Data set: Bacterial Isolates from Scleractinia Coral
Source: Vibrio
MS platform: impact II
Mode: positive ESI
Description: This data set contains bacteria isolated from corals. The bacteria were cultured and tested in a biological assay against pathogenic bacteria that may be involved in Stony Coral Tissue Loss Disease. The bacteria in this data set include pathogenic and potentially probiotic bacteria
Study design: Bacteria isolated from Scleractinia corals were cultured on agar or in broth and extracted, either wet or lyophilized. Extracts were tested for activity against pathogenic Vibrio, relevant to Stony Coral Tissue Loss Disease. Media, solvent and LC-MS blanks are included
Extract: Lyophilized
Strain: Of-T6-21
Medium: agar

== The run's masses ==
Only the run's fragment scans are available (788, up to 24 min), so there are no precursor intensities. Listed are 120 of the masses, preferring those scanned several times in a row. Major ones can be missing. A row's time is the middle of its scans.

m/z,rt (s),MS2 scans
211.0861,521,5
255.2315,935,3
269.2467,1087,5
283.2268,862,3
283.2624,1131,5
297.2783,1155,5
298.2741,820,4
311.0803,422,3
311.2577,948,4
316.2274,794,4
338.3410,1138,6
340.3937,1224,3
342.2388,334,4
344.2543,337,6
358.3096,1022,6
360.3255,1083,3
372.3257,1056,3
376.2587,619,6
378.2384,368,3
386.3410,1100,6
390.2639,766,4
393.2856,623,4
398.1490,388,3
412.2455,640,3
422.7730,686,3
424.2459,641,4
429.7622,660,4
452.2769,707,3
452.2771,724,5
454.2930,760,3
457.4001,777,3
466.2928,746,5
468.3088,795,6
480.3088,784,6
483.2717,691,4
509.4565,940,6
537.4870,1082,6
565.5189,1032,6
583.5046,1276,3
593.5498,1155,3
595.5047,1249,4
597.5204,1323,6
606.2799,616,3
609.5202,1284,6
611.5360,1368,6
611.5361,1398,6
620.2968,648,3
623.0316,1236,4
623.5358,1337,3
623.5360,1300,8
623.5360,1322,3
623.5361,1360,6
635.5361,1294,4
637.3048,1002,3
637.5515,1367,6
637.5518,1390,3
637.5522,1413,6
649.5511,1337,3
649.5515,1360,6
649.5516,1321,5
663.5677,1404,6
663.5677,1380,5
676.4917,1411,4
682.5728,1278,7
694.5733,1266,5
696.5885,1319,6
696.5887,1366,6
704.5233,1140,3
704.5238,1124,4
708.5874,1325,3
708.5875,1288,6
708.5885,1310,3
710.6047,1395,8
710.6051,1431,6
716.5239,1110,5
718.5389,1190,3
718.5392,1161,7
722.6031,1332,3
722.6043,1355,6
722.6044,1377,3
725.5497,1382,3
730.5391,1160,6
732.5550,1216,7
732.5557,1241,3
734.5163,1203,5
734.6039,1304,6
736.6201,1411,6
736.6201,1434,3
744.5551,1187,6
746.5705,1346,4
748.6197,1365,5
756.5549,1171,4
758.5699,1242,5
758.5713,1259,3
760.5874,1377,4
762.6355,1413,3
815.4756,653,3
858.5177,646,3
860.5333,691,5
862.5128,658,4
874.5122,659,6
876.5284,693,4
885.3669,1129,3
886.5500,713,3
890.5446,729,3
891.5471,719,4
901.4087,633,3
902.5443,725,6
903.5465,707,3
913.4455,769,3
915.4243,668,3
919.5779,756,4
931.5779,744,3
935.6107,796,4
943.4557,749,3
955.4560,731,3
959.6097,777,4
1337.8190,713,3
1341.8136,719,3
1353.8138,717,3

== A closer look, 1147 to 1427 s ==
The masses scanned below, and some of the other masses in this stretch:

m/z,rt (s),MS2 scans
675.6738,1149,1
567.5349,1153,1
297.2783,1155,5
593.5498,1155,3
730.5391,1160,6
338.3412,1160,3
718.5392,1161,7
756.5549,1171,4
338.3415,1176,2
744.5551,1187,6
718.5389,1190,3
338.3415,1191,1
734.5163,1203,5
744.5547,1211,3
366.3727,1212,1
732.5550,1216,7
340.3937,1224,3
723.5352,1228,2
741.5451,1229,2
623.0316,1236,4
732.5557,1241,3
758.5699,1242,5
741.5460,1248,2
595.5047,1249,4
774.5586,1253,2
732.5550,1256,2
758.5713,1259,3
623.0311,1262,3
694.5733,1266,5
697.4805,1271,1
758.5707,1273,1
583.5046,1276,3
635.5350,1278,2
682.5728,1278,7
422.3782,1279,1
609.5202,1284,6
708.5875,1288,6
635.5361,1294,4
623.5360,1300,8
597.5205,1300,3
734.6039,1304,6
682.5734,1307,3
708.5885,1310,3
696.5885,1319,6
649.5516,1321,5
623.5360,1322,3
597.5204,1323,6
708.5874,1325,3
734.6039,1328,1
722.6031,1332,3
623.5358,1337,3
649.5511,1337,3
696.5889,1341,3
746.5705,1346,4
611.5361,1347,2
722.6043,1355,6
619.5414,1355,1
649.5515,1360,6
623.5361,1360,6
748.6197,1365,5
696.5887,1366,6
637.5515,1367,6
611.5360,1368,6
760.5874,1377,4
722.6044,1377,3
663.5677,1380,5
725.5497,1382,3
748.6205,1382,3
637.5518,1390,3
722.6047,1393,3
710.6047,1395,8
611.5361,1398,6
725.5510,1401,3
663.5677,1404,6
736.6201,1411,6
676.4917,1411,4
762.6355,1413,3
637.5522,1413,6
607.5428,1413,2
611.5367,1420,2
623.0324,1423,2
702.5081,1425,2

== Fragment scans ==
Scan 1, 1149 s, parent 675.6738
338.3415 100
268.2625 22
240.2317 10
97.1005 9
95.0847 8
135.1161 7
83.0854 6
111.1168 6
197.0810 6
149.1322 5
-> Ion formula C44H87N2O2+; adduct and structure open. Class: Fatty Acyls.
Peak assignments:
  338.3415 C22H44NO+
  268.2625 C17H34NO+
  240.2317 C15H30NO+
  149.1322 C11H17+
  135.1161 C10H15+
  111.1168 C8H15+
  97.1005 C7H13+
  95.0847 C7H11+
  83.0854 C6H11+

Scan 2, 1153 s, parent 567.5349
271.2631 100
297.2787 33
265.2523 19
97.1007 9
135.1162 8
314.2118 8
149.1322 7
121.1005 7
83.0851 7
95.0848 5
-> Ion formula C36H71O4+; adduct and structure open. Class: Fatty Acyls.
Peak assignments:
  297.2787 C19H37O2+
  271.2631 C17H35O2+
  265.2523 C18H33O+
  149.1322 C11H17+
  135.1162 C10H15+
  121.1005 C9H13+
  97.1007 C7H13+
  95.0848 C7H11+
  83.0851 C6H11+

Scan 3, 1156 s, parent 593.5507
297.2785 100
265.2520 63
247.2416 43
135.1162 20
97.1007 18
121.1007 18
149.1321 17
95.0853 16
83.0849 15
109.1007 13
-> Ion formula C38H73O4+; adduct and structure open. Class: Fatty Acyls.
Peak assignments:
  297.2785 C19H37O2+
  265.2520 C18H33O+
  247.2416 C18H31+
  149.1321 C11H17+
  135.1162 C10H15+
  121.1007 C9H13+
  109.1007 C8H13+
  97.1007 C7H13+
  95.0853 C7H11+
  83.0849 C6H11+

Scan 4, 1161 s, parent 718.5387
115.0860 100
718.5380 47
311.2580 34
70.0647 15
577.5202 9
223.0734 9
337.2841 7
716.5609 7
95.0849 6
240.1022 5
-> Ion formula C39H77NO8P+; adduct and structure open. A better scan would help confirm this. Much of the strong signal is not assigned to this ion.

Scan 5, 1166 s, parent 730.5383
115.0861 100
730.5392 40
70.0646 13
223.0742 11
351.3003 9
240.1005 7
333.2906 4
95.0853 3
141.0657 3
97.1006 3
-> Best ion formula, uncertain: C40H77NO8P+. A better scan would help confirm this. Much of the strong signal is not assigned to this ion.

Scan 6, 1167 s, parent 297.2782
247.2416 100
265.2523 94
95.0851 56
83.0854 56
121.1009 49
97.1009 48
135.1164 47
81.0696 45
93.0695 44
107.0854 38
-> Likely formula C19H36O2 ([M+H]+, ion C19H37O2+). Class: Fatty Acyls.
Peak assignments:
  265.2523 C18H33O+ loss of CH4O
  247.2416 C18H31+
  135.1164 C10H15+
  121.1009 C9H13+
  107.0854 C8H11+
  97.1009 C7H13+
  95.0851 C7H11+
  93.0695 C7H9+
  83.0854 C6H11+
  81.0696 C6H9+

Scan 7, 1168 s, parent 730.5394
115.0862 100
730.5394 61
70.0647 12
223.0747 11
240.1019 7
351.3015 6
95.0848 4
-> Best ion formula, uncertain: C40H77NO8P+. A better scan would help confirm this. Much of the strong signal is not assigned to this ion.

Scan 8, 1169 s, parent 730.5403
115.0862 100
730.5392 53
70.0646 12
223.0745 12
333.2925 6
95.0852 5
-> Best ion formula, uncertain: C40H77NO8P+. A better scan would help confirm this. Much of the strong signal is not assigned to this ion.

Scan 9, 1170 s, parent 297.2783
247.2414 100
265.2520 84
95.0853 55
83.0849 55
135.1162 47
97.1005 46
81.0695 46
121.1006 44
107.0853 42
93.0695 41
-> Likely formula C19H36O2 ([M+H]+, ion C19H37O2+). Class: Fatty Acyls.
Peak assignments:
  265.2520 C18H33O+ loss of CH4O
  247.2414 C18H31+
  135.1162 C10H15+
  121.1006 C9H13+
  107.0853 C8H11+
  97.1005 C7H13+
  95.0853 C7H11+
  93.0695 C7H9+
  83.0849 C6H11+
  81.0695 C6H9+

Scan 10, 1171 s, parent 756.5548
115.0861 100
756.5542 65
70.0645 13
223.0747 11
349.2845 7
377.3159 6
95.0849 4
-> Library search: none. Formula: undetermined. By mass alone: 115.0861 C5H11N2O+, 70.0645 C4H8N+.

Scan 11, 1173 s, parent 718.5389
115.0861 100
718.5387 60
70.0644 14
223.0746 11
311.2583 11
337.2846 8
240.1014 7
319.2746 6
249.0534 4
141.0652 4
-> Ion formula C39H77NO8P+; adduct and structure open. A better scan would help confirm this. Much of the strong signal is not assigned to this ion.

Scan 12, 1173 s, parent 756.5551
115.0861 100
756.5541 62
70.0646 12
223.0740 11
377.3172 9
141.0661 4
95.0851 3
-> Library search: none. Formula: undetermined. By mass alone: 115.0861 C5H11N2O+, 70.0646 C4H8N+.

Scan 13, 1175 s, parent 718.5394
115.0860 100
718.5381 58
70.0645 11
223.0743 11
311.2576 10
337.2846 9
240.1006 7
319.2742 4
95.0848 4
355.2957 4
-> Ion formula C39H77NO8P+; adduct and structure open. A better scan would help confirm this. Much of the strong signal is not assigned to this ion.

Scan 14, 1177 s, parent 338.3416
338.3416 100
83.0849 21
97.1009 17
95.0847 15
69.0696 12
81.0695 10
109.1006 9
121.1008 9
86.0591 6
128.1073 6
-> Likely formula C22H43NO ([M+H]+, ion C22H44NO+).
Peak assignments:
  338.3416 C22H44NO+ precursor
  128.1073 C7H14NO+
  121.1008 C9H13+
  109.1006 C8H13+
  97.1009 C7H13+
  95.0847 C7H11+
  86.0591 C4H8NO+
  83.0849 C6H11+
  81.0695 C6H9+
  69.0696 C5H9+

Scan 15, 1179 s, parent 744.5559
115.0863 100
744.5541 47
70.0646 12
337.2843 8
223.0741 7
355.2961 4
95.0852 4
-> Best ion formula, uncertain: C47H71N5NaO+. A better scan would help confirm this.
Peak assignments:
  744.5541 C47H71N5NaO+ precursor
  355.2961 C23H40NaO+
  115.0863 C5H11N2O+
  70.0646 C4H8N+

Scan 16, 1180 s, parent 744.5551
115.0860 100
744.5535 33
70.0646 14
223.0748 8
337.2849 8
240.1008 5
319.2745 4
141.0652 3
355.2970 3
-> Best ion formula, uncertain: C47H71N5NaO+. A better scan would help confirm this.
Peak assignments:
  744.5535 C47H71N5NaO+ precursor
  319.2745 C20H35N2O+
  115.0860 C5H11N2O+
  70.0646 C4H8N+

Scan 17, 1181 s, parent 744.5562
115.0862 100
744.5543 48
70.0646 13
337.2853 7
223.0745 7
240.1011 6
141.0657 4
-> Best ion formula, uncertain: C47H71N5NaO+. A better scan would help confirm this.
Peak assignments:
  744.5543 C47H71N5NaO+ precursor
  115.0862 C5H11N2O+
  70.0646 C4H8N+

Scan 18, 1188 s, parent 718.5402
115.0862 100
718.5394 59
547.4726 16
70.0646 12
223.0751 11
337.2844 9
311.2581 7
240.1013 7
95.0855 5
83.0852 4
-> Best ion formula, uncertain: C39H77NO8P+. A better scan would help confirm this. Much of the strong signal is not assigned to this ion.

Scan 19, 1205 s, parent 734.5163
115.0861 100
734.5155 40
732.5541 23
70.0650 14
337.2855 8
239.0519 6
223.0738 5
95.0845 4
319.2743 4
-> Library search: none. Formula: undetermined. By mass alone: 115.0861 C5H11N2O+, 70.0650 C4H8N+.

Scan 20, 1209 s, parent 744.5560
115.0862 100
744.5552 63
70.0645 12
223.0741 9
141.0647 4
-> Best ion formula, uncertain: C41H79NO8P+. A better scan would help confirm this. Much of the strong signal is not assigned to this ion.

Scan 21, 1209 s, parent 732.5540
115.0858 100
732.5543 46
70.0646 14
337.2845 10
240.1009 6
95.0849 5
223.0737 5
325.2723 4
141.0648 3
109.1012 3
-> Ion formula C40H79NO8P+; adduct and structure open. A better scan would help confirm this. Much of the strong signal is not assigned to this ion.

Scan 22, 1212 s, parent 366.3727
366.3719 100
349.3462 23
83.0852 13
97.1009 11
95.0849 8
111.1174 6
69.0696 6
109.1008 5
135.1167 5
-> Ion formula C24H48NO+; adduct and structure open. Class: Fatty Acyls.
Peak assignments:
  366.3719 C24H48NO+ precursor
  349.3462 C24H45O+ loss of NH3
  135.1167 C10H15+
  111.1174 C8H15+
  109.1008 C8H13+
  97.1009 C7H13+
  95.0849 C7H11+
  83.0852 C6H11+
  69.0696 C5H9+

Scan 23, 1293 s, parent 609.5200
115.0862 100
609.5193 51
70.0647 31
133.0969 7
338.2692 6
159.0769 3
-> Ion formula C36H69N2O5+; adduct and structure open. Class: Carboxylic acids and derivatives.
Peak assignments:
  609.5193 C36H69N2O5+ precursor
  338.2692 C20H36NO3+
  133.0969 C5H13N2O2+
  115.0862 C5H11N2O+
  70.0647 C4H8N+

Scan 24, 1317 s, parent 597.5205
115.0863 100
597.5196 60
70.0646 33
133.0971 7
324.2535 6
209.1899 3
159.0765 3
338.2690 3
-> Likely formula C35H68N2O5 ([M+H]+, ion C35H69N2O5+). Class: Carboxylic acids and derivatives.
Possible structures for C35H68N2O5 [M+H]+ (probability):
  0.17 CCCCCCCCCCCCCCCC(=O)OC(CCCCCCCCCCC)CC(=O)NC(CCCN)C(=O)O (in silico)
  0.13 CCCCCCCCCCCCCCCC(=O)OC(CCCCCC)CCCCCCC(=O)NC(CCCN)C(=O)O
  0.70 something else
Peak assignments:
  597.5196 C35H69N2O5+ precursor
  324.2535 C19H34NO3+
  133.0971 C5H13N2O2+
  115.0863 C5H11N2O+
  70.0646 C4H8N+

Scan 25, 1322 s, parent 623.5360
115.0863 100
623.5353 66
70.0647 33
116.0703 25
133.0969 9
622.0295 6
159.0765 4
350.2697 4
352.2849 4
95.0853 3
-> Likely formula C37H70N2O5 ([M+H]+, ion C37H71N2O5+). Class: Carboxylic acids and derivatives.
Possible structures for C37H70N2O5 [M+H]+ (probability):
  0.12 CCCCCCC=CCCCCCCCC(=O)OC(CCCCCCCCCCCCC)CC(=O)NC(CCCN)C(=O)O (in silico)
  0.10 CCCCCCC=CCCCCCCCC(=O)OC(CCCCCCCC)CCCCCCC(=O)NC(CCCN)C(=O)O
  0.03 CCCCCCC=CCCCCCCCC(=O)OC(CCCCCCC)CCCCCCCC(=O)NC(CCCN)C(=O)O (in silico)
  0.75 something else
Peak assignments:
  623.5353 C37H71N2O5+ precursor
  133.0969 C5H13N2O2+
  116.0703 C5H10NO2+
  115.0863 C5H11N2O+
  70.0647 C4H8N+

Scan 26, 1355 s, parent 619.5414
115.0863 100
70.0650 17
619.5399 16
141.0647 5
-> Ion formula C38H71N2O4+; adduct and structure open. Another ion of the same compound would help confirm this.
Peak assignments:
  619.5399 C38H71N2O4+ precursor
  141.0647 C6H9N2O2+
  115.0863 C5H11N2O+
  70.0650 C4H8N+

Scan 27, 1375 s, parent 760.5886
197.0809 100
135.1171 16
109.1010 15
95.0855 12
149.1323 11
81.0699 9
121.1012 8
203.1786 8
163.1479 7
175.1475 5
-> Best ion formula, uncertain: C49H78NO5+. A better scan would help confirm this.
Peak assignments:
  203.1786 C15H23+
  197.0809 C10H13O4+
  175.1475 C13H19+
  163.1479 C12H19+
  149.1323 C11H17+
  135.1171 C10H15+
  121.1012 C9H13+
  109.1010 C8H13+
  95.0855 C7H11+
  81.0699 C6H9+

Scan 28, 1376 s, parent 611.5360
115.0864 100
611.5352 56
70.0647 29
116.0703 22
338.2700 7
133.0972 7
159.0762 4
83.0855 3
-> Likely formula C36H70N2O5 ([M+H]+, ion C36H71N2O5+). Class: Carboxylic acids and derivatives.
Possible structures for C36H70N2O5 [M+H]+ (probability):
  0.09 CCCCCCCCCCCCCCCC(=O)OC(CCCCCCC)CCCCCCC(=O)NC(CCCN)C(=O)O
  0.06 CCCCCCCCCCCCCCCC(=O)OC(CCCCCCCCCCCC)CC(=O)NC(CCCN)C(=O)O (in silico)
  0.85 something else
Peak assignments:
  611.5352 C36H71N2O5+ precursor
  133.0972 C5H13N2O2+
  116.0703 C5H10NO2+
  115.0864 C5H11N2O+
  70.0647 C4H8N+

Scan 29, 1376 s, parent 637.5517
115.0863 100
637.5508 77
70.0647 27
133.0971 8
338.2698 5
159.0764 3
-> Likely formula C38H72N2O5 ([M+H]+, ion C38H73N2O5+). Class: Carboxylic acids and derivatives.
Possible structures for C38H72N2O5 [M+H]+ (probability):
  0.12 CCCCCCCCC=CCCCCCCCC(=O)OC(CCCCCCC)CCCCCCC(=O)NC(CCCN)C(=O)O
  0.04 CCCCCCC=CCCCCCCCC(=O)OC(CCCCCCCC)CCCCCCCC(=O)NC(CCCN)C(=O)O
  0.04 CCCCCCCCC=CCCCCCCCC(=O)OC(CCCCCCCCCCCC)CC(=O)NC(CCCN)C(=O)O (in silico)
  0.03 CCCCCCCCC=CCCCCCCCCCC(=O)OC(CCCCCC)CCCCCC(=O)NC(CCCN)C(=O)O
  0.77 something else
Peak assignments:
  637.5508 C38H73N2O5+ precursor
  133.0971 C5H13N2O2+
  115.0863 C5H11N2O+
  70.0647 C4H8N+

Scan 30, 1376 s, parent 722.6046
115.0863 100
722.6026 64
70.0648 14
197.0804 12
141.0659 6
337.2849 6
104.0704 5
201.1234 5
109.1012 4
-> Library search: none. Ranked ion formulas (unconfirmed): C42H80N3O6+, score 0.08. By mass alone: 141.0659 C6H9N2O2+, 115.0863 C5H11N2O+, 104.0704 C4H10NO2+, 70.0648 C4H8N+.

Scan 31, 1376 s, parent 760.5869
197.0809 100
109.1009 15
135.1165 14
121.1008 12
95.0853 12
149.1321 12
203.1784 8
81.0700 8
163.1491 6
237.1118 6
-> Best ion formula, uncertain: C49H78NO5+. A better scan would help confirm this.
Peak assignments:
  237.1118 C13H17O4+
  203.1784 C15H23+
  197.0809 C10H13O4+
  149.1321 C11H17+
  135.1165 C10H15+
  121.1008 C9H13+
  109.1009 C8H13+
  95.0853 C7H11+
  81.0700 C6H9+

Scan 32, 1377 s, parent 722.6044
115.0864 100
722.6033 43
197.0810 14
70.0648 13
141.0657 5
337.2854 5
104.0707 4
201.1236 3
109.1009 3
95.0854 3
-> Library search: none. Formula: undetermined. By mass alone: 141.0657 C6H9N2O2+, 115.0864 C5H11N2O+, 70.0648 C4H8N+.

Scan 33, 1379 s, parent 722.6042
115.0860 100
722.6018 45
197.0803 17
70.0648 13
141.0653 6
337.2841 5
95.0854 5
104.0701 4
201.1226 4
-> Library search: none. Ranked ion formulas (unconfirmed): C42H80N3O6+, score 0.13. By mass alone: 141.0653 C6H9N2O2+, 115.0860 C5H11N2O+, 70.0648 C4H8N+.

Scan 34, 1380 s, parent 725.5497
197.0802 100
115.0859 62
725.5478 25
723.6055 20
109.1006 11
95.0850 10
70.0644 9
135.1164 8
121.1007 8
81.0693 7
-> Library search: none. Formula: undetermined. By mass alone: 135.1164 C10H15+, 121.1007 C9H13+, 115.0859 C5H11N2O+, 109.1006 C8H13+, 95.0850 C7H11+, 81.0693 C6H9+, 70.0644 C4H8N+.

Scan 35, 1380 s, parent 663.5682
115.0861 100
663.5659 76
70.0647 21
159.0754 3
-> [M+H]+ of C40H74N2O5; a weak lead is CCCCCCCC=CCCCCCCCC(=O)OC(C=CCCCCCCCC)CCCCCCC(=O)NC(CCCN)C(=O)O or something close to it. A better scan would help confirm this.
Possible structures for C40H74N2O5 [M+H]+ (probability):
  0.07 CCCCCCCC=CCCCCCCCC(=O)OC(C=CCCCCCCCC)CCCCCCC(=O)NC(CCCN)C(=O)O
  0.05 CCCCCC=CCC=CCCCCCCCC(=O)OC(CCCCCCCC)CCCCCCCC(=O)NC(CCCN)C(=O)O
  0.05 CCCCC=CCC=CC(CCCCCCC(=O)NC(CCCN)C(=O)O)OC(=O)CCCCCCCCCCCCCCCCC
  0.05 CCCCCC=CCC=CCCCCCCCCCC(=O)OC(CCCCCCC)CCCCCCC(=O)NC(CCCN)C(=O)O
  0.04 CCCCCCC=CCC=CCCCCCCCC(=O)OC(CCCCCCCC)CCCCCCC(=O)NC(CCCN)C(=O)O
  0.74 something else
Peak assignments:
  663.5659 C40H75N2O5+ precursor
  115.0861 C5H11N2O+
  70.0647 C4H8N+

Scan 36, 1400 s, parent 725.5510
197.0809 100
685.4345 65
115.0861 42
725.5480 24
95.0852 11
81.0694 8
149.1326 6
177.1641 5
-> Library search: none. Formula: undetermined. By mass alone: 149.1326 C11H17+, 115.0861 C5H11N2O+, 95.0852 C7H11+, 81.0694 C6H9+.

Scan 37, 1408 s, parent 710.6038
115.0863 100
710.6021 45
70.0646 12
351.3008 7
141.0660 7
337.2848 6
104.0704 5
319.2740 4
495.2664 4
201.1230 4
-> Likely formula C41H79N3O6 ([M+H]+, ion C41H80N3O6+).
Possible structures for C41H79N3O6 [M+H]+ (probability):
  0.11 CCCCCCCCCCCCCCCC(=O)OC(CCCCCCCCCCCCC)CC(=O)NC(CCCN)C(=O)NCCCC(=O)O (in silico)
  0.89 something else
Peak assignments:
  710.6021 C41H80N3O6+ precursor
  351.3008 C21H39N2O2+
  337.2848 C20H37N2O2+
  141.0660 C6H9N2O2+
  115.0863 C5H11N2O+
  104.0704 C4H10NO2+
  70.0646 C4H8N+

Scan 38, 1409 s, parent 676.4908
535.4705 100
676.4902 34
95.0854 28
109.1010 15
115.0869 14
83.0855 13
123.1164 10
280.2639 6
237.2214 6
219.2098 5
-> Level 3: PE 31:1 | C36H70NO8P | [M+H]+.
Peak assignments:
  676.4902 C36H71NO8P+ precursor
  535.4705 C34H63O4+
  237.2214 C16H29O+
  219.2098 C16H27+
  123.1164 C9H15+
  109.1010 C8H13+
  95.0854 C7H11+
  83.0855 C6H11+

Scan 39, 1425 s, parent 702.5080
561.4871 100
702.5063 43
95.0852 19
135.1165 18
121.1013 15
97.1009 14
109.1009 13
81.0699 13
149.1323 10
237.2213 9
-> phosphatidylethanolamine; PE 33:2; C38H72NO8P; [M+H]+.
Peak assignments:
  702.5063 C38H73NO8P+ precursor
  561.4871 C36H65O4+
  237.2213 C16H29O+
  149.1323 C11H17+
  135.1165 C10H15+
  121.1013 C9H13+
  109.1009 C8H13+
  97.1009 C7H13+
  95.0852 C7H11+
  81.0699 C6H9+

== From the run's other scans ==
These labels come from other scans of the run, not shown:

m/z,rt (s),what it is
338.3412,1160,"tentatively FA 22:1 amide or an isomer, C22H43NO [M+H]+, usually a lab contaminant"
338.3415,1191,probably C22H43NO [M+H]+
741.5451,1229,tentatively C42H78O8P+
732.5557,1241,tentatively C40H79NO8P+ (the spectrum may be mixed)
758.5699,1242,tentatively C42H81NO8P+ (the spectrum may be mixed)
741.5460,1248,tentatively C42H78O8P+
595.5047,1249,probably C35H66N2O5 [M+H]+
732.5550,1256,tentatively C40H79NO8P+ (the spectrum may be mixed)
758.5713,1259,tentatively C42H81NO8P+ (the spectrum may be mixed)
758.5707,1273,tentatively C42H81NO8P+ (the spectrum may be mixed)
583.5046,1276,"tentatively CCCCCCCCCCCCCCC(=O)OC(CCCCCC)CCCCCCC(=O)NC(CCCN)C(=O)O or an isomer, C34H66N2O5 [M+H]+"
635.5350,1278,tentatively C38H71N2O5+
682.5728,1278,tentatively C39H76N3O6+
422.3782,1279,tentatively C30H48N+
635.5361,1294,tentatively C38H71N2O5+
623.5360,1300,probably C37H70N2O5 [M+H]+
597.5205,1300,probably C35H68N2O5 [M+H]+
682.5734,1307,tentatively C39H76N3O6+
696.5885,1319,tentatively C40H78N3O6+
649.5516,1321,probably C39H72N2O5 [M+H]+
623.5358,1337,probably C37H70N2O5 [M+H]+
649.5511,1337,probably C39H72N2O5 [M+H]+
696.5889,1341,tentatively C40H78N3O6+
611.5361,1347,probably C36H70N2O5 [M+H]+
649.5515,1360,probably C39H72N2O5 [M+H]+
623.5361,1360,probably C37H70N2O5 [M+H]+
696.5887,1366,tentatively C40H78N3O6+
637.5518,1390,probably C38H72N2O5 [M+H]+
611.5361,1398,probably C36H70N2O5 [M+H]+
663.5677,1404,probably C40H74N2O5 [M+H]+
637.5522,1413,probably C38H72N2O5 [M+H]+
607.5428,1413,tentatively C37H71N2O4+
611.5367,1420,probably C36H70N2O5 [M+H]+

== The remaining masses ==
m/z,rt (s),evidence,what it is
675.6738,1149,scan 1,C44H87N2O2+
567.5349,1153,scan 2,C36H71O4+
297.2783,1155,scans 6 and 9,probably C19H36O2 [M+H]+
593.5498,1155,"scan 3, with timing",probably [2M+H]+ of the molecule that gives 297.2783 (C19H36O2)
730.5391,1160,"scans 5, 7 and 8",tentatively C40H77NO8P+ (the spectrum may be mixed)
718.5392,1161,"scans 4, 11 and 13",probably C39H77NO8P+ (the spectrum may be mixed)
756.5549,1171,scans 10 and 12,unlabelled
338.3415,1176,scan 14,probably C22H43NO [M+H]+
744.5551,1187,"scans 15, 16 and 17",tentatively C47H71N5NaO+
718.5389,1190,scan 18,tentatively C39H77NO8P+ (the spectrum may be mixed)
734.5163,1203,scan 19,unlabelled
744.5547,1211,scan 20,tentatively C41H79NO8P+ (the spectrum may be mixed)
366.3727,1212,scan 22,C24H48NO+
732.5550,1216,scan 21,probably C40H79NO8P+ (the spectrum may be mixed)
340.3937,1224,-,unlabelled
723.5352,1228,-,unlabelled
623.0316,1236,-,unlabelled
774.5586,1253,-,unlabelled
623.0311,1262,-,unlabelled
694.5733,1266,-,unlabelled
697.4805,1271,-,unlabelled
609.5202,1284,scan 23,C36H69N2O5+
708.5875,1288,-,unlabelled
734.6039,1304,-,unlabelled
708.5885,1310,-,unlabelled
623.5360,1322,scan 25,probably C37H70N2O5 [M+H]+
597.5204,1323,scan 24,probably C35H68N2O5 [M+H]+
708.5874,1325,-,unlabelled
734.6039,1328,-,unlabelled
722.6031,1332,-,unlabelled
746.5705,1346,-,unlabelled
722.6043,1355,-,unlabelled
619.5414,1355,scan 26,probably C38H71N2O4+
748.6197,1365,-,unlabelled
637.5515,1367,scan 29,probably C38H72N2O5 [M+H]+
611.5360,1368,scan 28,probably C36H70N2O5 [M+H]+
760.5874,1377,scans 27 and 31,tentatively C49H78NO5+
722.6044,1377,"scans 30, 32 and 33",unlabelled
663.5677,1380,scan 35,"tentatively CCCCCCCC=CCCCCCCCC(=O)OC(C=CCCCCCCCC)CCCCCCC(=O)NC(CCCN)C(=O)O or an isomer, C40H74N2O5 [M+H]+"
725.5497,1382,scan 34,unlabelled
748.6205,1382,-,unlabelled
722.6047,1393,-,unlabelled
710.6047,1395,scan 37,probably C41H79N3O6 [M+H]+
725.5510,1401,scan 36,unlabelled
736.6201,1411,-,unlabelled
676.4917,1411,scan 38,"PE 31:1, C36H70NO8P [M+H]+"
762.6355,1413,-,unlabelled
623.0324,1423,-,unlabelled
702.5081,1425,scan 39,"PE 33:2, C38H72NO8P [M+H]+"

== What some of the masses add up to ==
- At 1155 s, 2 masses probably come from one molecule, C19H36O2: 297.2783 [M+H]+ and 593.5498 [2M+H]+.